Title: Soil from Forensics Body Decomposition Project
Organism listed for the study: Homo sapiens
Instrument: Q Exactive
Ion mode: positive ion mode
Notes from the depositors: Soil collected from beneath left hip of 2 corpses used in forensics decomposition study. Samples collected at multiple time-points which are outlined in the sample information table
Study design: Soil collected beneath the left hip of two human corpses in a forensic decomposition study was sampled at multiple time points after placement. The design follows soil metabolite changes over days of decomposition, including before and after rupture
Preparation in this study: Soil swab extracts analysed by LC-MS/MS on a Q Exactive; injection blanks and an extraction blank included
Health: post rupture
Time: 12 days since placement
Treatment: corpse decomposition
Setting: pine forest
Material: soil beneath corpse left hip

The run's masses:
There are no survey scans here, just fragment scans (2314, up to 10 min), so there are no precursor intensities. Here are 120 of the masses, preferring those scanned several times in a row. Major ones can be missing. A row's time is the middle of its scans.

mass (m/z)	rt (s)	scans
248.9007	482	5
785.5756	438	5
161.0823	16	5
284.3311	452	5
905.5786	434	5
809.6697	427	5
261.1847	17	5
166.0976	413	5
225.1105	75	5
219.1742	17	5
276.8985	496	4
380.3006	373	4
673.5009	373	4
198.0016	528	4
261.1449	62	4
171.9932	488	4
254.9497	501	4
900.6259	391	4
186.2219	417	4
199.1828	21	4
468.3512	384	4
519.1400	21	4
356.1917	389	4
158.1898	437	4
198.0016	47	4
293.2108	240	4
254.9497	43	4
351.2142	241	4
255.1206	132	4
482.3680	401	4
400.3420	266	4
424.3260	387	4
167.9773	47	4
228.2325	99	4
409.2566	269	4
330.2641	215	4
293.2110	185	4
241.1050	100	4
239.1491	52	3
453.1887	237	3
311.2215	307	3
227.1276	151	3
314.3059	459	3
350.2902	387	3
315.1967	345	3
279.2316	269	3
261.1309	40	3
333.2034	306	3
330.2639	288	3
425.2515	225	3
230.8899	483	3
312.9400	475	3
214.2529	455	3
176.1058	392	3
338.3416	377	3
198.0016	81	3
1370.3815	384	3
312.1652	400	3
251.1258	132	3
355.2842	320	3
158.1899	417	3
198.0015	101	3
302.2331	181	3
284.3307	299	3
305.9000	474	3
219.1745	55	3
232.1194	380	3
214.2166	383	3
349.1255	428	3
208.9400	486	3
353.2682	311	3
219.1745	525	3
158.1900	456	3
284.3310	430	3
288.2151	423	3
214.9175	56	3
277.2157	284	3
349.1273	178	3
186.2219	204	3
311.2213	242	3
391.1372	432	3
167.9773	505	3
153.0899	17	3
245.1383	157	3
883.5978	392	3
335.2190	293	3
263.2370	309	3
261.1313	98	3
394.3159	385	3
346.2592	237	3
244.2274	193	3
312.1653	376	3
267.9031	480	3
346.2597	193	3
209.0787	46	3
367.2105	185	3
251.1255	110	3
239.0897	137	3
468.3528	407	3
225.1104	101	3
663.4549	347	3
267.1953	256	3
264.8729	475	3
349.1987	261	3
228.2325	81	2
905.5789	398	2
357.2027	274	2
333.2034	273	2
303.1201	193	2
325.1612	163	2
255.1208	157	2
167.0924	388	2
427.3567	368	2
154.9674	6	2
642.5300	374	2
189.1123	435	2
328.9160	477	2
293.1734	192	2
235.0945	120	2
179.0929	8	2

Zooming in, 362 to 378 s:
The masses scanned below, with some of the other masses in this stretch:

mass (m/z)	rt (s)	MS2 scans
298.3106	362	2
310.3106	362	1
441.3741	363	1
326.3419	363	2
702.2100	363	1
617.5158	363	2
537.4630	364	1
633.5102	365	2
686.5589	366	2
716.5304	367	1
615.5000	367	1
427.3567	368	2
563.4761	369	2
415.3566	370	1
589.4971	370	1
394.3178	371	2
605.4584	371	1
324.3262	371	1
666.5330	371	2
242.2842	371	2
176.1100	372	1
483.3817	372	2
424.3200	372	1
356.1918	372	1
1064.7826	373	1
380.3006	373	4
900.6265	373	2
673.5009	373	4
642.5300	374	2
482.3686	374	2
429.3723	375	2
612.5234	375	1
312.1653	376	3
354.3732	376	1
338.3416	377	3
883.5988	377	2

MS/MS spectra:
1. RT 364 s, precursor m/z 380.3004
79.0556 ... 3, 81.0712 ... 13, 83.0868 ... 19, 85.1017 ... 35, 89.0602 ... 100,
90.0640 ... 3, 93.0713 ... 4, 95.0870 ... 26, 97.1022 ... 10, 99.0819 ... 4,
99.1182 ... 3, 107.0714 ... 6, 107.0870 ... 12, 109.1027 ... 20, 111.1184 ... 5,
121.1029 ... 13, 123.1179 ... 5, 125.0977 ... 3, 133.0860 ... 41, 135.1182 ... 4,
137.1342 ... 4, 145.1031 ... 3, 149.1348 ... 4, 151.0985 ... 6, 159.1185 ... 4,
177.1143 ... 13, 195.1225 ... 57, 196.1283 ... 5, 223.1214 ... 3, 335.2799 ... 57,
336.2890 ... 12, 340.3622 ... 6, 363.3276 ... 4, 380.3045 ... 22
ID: Likely formula C19H38O6 ([M+NH4]+, ion C19H42NO6+).
Peak assignments:
  85.1017: C6H13+
  89.0602: C4H9O2+
  97.1022: C7H13+
  107.0714: C4H11O3+
  123.1179: C9H15+
  133.0860: C6H13O3+
  177.1143: C11H15NO+•
  195.1225: C8H19O5+
  335.2799: C18H39O5+ (loss of CH3NO)
  380.3045: C19H42NO6+ precursor

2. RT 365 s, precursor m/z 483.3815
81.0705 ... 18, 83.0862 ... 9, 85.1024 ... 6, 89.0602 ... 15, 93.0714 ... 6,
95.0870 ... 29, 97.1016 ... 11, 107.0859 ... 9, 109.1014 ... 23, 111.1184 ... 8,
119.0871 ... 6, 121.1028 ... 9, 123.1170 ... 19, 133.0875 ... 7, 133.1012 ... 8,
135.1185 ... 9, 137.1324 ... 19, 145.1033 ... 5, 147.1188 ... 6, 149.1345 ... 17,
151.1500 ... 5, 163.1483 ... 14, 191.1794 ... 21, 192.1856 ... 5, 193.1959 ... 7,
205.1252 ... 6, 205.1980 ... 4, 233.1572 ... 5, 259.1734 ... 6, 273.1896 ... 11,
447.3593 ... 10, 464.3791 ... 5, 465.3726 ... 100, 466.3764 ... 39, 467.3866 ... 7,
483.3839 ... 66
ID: Likely formula C32H50O3 ([M+H]+, ion C32H51O3+).
Possible structures for C32H50O3 [M+H]+ (probability):
  C=C(C)C1CCC2(C=CC(=O)O)CCC3(C)C(CCC4C5(C)CCC(O)C(C)(C)C5CCC43C)C12 10%
  CCC(=O)C12CCC3(C)C(CCC4C5(C)CCC(O)C(C)(C)C5CCC43C)C1=C(C(C)C)C(=O)C2 4%
  not listed 86%
Peak assignments:
  81.0705: C6H9+
  83.0862: C6H11+
  85.1024: C6H13+
  97.1016: C7H13+
  107.0859: C8H11+
  109.1014: C8H13+
  123.1170: C9H15+
  133.1012: C10H13+
  137.1324: C10H17+
  163.1483: C12H19+
  191.1794: C14H23+
  193.1959: C14H25+
  465.3726: C32H49O2+ (loss of H2O)
  483.3839: C32H51O3+ precursor

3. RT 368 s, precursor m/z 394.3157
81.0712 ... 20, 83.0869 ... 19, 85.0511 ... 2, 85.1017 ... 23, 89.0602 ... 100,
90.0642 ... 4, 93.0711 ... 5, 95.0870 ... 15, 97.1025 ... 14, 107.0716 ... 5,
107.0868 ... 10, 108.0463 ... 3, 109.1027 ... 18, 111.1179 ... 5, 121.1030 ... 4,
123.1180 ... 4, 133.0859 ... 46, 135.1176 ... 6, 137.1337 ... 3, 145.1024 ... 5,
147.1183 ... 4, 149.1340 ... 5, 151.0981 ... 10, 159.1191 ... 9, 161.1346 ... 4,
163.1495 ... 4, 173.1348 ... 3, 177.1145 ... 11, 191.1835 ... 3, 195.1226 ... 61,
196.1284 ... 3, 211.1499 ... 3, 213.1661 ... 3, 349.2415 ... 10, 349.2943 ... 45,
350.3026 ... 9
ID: Likely formula C20H40O6 ([M+NH4]+, ion C20H44NO6+). Class: Carboxylic acids and derivatives.
Possible structures for C20H40O6 [M+NH4]+ (probability):
  CCCCCCCCCCCOCCOCCOCCOCCOC=O (in silico) 11%
  CCCCCCCCC=COCCOCCOCCOCCOCCO (in silico) 3%
  not listed 86%
Peak assignments:
  85.1017: C6H13+
  89.0602: C4H9O2+
  93.0711: C7H9+
  111.1179: C8H15+
  123.1180: C9H15+
  133.0859: C6H13O3+
  135.1176: C10H15+
  145.1024: C11H13+
  163.1495: C12H19+
  177.1145: C11H15NO+•
  195.1226: C8H19O5+
  349.2943: C19H41O5+ (loss of CH3NO)

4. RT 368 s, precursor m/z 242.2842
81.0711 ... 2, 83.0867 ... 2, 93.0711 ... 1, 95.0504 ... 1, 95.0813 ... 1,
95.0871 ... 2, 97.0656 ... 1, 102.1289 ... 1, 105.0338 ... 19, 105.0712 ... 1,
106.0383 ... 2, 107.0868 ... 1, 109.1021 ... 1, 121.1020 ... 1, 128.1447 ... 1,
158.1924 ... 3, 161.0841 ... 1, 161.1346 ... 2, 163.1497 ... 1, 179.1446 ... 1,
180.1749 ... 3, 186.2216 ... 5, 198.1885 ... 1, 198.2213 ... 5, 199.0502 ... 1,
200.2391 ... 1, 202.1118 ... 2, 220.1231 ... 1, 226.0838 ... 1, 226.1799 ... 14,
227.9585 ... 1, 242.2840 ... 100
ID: Tentative composition C16H36N+. The call may need more than this one scan.

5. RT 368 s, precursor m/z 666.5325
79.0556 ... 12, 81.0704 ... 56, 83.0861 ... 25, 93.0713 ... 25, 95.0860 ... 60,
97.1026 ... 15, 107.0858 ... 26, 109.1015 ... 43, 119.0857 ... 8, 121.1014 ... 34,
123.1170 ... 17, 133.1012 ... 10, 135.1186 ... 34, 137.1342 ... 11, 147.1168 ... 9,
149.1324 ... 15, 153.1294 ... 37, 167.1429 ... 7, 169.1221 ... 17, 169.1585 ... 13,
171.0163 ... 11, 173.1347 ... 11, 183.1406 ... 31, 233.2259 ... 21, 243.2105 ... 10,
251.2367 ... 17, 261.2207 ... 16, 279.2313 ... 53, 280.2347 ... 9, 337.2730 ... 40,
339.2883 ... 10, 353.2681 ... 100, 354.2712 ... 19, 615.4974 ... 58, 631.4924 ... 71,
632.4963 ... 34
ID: Tentative composition C39H72NO7+.
Peak assignments:
  81.0704: C6H9+
  83.0861: C6H11+
  95.0860: C7H11+
  107.0858: C8H11+
  109.1015: C8H13+
  119.0857: C9H11+
  123.1170: C9H15+
  133.1012: C10H13+
  147.1168: C11H15+
  149.1324: C11H17+
  167.1429: C11H19O+
  169.1221: C10H17O2+
  169.1585: C11H21O+
  171.0163: C6H5NO5+•
  233.2259: C17H29+
  243.2105: C18H27+
  251.2367: C17H31O+
  261.2207: C18H29O+
  279.2313: C18H31O2+
  337.2730: C21H37O3+
  339.2883: C21H39O3+
  353.2681: C21H37O4+
  631.4924: C39H67O6+ (loss of H2O + NH3)

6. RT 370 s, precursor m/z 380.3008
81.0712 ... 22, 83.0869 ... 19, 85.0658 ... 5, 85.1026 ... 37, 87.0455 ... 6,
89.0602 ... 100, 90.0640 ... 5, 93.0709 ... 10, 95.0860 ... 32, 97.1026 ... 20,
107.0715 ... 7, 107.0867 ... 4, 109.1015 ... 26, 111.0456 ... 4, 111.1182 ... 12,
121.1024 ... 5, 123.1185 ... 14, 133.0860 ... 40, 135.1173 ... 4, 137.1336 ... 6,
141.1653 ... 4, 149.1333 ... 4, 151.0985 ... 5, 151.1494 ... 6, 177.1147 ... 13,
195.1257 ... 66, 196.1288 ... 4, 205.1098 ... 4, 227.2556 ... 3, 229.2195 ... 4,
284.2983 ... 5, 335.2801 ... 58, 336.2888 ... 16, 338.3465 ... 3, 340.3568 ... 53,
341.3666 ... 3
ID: Composition C19H42NO6+; not identified further.
Peak assignments:
  85.0658: C5H9O+
  89.0602: C4H9O2+
  93.0709: C7H9+
  95.0860: C7H11+
  107.0715: C4H11O3+
  109.1015: C8H13+
  133.0860: C6H13O3+
  137.1336: C10H17+
  149.1333: C11H17+
  151.1494: C11H19+
  177.1147: C11H15NO+•
  195.1257: C11H17NO2+•
  335.2801: C18H39O5+ (loss of CH3NO)

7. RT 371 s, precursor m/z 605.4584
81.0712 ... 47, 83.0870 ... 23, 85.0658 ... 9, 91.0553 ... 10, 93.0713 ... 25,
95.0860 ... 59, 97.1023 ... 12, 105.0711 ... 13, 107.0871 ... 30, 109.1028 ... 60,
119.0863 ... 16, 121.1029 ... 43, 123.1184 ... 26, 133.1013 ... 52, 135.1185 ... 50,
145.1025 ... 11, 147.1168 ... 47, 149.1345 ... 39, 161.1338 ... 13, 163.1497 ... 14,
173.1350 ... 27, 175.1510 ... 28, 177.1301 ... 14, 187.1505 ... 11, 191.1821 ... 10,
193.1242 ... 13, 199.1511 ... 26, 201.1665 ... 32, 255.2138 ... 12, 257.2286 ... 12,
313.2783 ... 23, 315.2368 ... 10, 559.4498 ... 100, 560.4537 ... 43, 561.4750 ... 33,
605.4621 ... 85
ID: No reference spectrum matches. No formula scored well. Low-mass fragments fit 161.1338 C12H17+, 147.1168 C11H15+, 145.1025 C11H13+, 133.1013 C10H13+, 119.0863 C9H11+, 105.0711 C8H9+, 97.1023 C7H13+, 95.0860 C7H11+, 91.0553 C7H7+, 85.0658 C5H9O+.

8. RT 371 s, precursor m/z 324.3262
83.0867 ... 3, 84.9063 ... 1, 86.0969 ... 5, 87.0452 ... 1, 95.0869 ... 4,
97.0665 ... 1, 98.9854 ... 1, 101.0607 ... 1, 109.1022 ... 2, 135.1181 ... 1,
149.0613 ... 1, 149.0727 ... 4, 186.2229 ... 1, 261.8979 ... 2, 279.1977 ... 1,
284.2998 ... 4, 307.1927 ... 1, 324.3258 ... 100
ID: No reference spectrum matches. No formula scored well. Low-mass fragments fit 109.1022 C8H13+, 101.0607 C5H9O2+, 87.0452 C4H7O2+, 86.0969 C5H12N+, 83.0867 C6H11+. Often a marker: 86.0969 (leucine or isoleucine immonium); isomers are possible.

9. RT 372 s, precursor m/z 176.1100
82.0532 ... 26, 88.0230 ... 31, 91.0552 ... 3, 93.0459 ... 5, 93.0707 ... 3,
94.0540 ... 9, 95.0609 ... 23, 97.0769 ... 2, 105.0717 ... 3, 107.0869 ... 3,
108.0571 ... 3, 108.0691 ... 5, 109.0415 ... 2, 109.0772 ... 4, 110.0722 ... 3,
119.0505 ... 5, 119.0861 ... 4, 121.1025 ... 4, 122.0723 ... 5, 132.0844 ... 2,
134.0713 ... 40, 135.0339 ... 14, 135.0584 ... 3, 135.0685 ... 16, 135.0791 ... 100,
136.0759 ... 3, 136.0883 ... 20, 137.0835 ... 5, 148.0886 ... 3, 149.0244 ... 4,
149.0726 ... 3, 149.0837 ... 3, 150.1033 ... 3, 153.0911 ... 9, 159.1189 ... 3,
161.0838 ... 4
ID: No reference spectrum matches. No formula scored well.

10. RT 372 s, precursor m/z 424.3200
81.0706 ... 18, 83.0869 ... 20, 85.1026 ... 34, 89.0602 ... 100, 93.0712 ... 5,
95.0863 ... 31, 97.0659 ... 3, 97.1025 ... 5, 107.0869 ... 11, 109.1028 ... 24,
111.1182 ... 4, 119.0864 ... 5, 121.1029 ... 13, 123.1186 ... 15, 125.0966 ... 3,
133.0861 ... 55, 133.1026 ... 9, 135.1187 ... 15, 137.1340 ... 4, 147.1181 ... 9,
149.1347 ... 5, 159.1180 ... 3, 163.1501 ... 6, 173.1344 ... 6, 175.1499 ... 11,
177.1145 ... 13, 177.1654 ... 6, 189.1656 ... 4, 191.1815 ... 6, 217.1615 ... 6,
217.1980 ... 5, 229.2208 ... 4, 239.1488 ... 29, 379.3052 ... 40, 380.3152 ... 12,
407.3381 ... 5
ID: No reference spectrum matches. No formula scored well. Low-mass fragments fit 147.1181 C11H15+, 95.0863 C7H11+, 89.0602 C4H9O2+, 81.0706 C6H9+. Often a marker: 89.0602 (polyethylene glycol unit); isomers are possible.

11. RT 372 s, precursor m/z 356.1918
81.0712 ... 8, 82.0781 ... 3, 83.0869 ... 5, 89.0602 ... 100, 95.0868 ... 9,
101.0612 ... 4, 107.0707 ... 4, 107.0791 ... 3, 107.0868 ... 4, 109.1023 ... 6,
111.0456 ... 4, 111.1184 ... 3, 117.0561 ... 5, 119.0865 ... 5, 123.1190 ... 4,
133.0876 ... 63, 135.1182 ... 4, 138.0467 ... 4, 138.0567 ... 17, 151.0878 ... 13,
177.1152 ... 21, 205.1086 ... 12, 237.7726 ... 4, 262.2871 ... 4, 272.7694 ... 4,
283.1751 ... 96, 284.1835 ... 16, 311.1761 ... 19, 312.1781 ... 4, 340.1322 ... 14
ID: Tentative composition C14H30NO9+. The call may need more than this one scan.
Peak assignments:
  89.0602: C4H9O2+
  107.0868: C8H11+
  109.1023: C8H13+
  119.0865: C9H11+
  177.1152: C11H15NO+•
  205.1086: C9H17O5+
  283.1751: C12H27O7+ (loss of C2H3NO2)

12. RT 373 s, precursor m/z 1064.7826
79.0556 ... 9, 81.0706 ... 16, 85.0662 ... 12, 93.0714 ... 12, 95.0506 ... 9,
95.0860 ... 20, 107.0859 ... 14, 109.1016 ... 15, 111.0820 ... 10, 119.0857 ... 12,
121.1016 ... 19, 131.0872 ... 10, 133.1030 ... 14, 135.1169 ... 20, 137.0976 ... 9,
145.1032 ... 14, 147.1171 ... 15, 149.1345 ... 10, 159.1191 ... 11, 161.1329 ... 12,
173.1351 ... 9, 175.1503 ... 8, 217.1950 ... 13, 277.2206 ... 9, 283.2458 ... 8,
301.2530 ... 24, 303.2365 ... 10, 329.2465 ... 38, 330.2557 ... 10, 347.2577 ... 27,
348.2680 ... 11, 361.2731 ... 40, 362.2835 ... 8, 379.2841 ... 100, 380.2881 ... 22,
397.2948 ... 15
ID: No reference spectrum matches. No formula scored well. Low-mass fragments fit 161.1329 C12H17+, 147.1171 C11H15+, 135.1169 C10H15+, 119.0857 C9H11+, 109.1016 C8H13+, 107.0859 C8H11+, 95.0860 C7H11+, 81.0706 C6H9+.

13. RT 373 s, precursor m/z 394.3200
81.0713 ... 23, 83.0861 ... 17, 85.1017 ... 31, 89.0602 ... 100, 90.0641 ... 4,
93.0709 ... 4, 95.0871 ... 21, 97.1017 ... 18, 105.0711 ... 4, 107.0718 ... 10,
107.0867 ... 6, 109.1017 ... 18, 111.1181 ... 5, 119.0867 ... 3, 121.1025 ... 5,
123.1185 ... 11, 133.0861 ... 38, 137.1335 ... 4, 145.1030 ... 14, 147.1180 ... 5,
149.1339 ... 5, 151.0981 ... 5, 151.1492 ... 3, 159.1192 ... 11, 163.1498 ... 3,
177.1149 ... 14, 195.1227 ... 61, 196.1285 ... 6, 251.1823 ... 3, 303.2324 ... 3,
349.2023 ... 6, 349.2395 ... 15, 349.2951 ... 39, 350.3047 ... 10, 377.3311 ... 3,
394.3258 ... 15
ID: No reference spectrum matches. No formula scored well. Low-mass fragments fit 147.1180 C11H15+, 109.1017 C8H13+, 107.0867 C8H11+, 97.1017 C7H13+, 89.0602 C4H9O2+, 85.1017 C6H13+, 83.0861 C6H11+. Often a marker: 89.0602 (polyethylene glycol unit); isomers are possible.

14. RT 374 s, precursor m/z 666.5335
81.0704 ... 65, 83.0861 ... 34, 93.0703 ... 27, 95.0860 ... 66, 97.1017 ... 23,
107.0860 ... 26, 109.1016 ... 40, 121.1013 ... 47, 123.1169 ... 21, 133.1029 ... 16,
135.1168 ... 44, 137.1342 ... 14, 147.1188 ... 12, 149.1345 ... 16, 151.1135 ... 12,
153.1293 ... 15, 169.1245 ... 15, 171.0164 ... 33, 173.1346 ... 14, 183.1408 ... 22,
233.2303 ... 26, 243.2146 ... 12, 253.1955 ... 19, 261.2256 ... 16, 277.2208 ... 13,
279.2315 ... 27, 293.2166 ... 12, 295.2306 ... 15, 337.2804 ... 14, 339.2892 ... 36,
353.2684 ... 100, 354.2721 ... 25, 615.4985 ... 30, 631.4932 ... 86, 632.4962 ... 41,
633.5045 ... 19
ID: Composition C39H72NO7+; not identified further.
Peak assignments:
  81.0704: C6H9+
  83.0861: C6H11+
  93.0703: C7H9+
  95.0860: C7H11+
  97.1017: C7H13+
  107.0860: C8H11+
  109.1016: C8H13+
  123.1169: C9H15+
  135.1168: C10H15+
  171.0164: C6H5NO5+•
  253.1955: C19H25+
  279.2315: C18H31O2+
  295.2306: C21H29N+•
  339.2892: C21H39O3+
  353.2684: C21H37O4+
  631.4932: C39H67O6+ (loss of H2O + NH3)

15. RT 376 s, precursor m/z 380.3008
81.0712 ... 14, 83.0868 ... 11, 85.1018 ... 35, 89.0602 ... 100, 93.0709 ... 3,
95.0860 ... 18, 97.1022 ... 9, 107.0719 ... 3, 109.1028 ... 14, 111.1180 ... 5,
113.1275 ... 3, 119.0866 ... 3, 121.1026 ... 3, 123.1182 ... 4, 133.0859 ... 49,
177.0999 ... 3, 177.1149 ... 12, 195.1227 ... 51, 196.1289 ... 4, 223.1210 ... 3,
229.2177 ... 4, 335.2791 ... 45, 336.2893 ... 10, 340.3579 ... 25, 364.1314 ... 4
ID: Likely formula C19H38O6 ([M+NH4]+, ion C19H42NO6+).
Peak assignments:
  85.1018: C6H13+
  89.0602: C4H9O2+
  95.0860: C7H11+
  97.1022: C7H13+
  111.1180: C8H15+
  133.0859: C6H13O3+
  177.1149: C11H15NO+•
  195.1227: C8H19O5+
  229.2177: C14H29O2+
  335.2791: C18H39O5+ (loss of CH3NO)

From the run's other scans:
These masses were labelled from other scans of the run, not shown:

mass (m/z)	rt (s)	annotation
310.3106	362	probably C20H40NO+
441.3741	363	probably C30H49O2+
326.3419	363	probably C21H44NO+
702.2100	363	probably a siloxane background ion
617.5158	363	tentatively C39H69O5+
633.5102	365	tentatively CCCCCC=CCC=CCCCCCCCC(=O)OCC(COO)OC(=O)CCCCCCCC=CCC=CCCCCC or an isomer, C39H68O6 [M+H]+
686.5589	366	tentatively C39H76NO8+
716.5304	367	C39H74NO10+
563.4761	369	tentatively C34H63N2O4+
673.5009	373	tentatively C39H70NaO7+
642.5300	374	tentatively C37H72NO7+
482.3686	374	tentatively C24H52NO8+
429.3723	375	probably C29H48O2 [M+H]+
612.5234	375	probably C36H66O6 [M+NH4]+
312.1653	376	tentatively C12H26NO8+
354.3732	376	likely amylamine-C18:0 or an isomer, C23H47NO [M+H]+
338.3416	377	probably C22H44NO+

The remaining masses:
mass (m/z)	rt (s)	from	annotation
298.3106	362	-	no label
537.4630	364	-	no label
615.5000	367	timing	probably [M+H-H2O]+ of the molecule that gives 633.5102 (C39H68O6)
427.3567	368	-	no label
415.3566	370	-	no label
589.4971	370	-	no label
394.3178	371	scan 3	probably C20H40O6 [M+NH4]+
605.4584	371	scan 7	no label
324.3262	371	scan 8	no label
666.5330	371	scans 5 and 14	tentatively C39H72NO7+
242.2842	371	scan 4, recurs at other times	tentatively C16H36N+ (perhaps background, or a peak's tail)
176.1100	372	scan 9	no label
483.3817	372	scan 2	probably C32H50O3 [M+H]+
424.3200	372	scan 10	no label
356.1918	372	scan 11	tentatively C14H30NO9+
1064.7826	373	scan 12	no label
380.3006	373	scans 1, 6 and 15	probably C19H38O6 [M+NH4]+
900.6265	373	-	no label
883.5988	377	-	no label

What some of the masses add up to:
- At 365 s, 2 masses probably come from one molecule, tentatively CCCCCC=CCC=CCCCCCCCC(=O)OCC(COO)OC(=O)CCCCCCCC=CCC=CCCCCC or an isomer (C39H68O6): 633.5102 [M+H]+ and 615.5000 [M+H-H2O]+.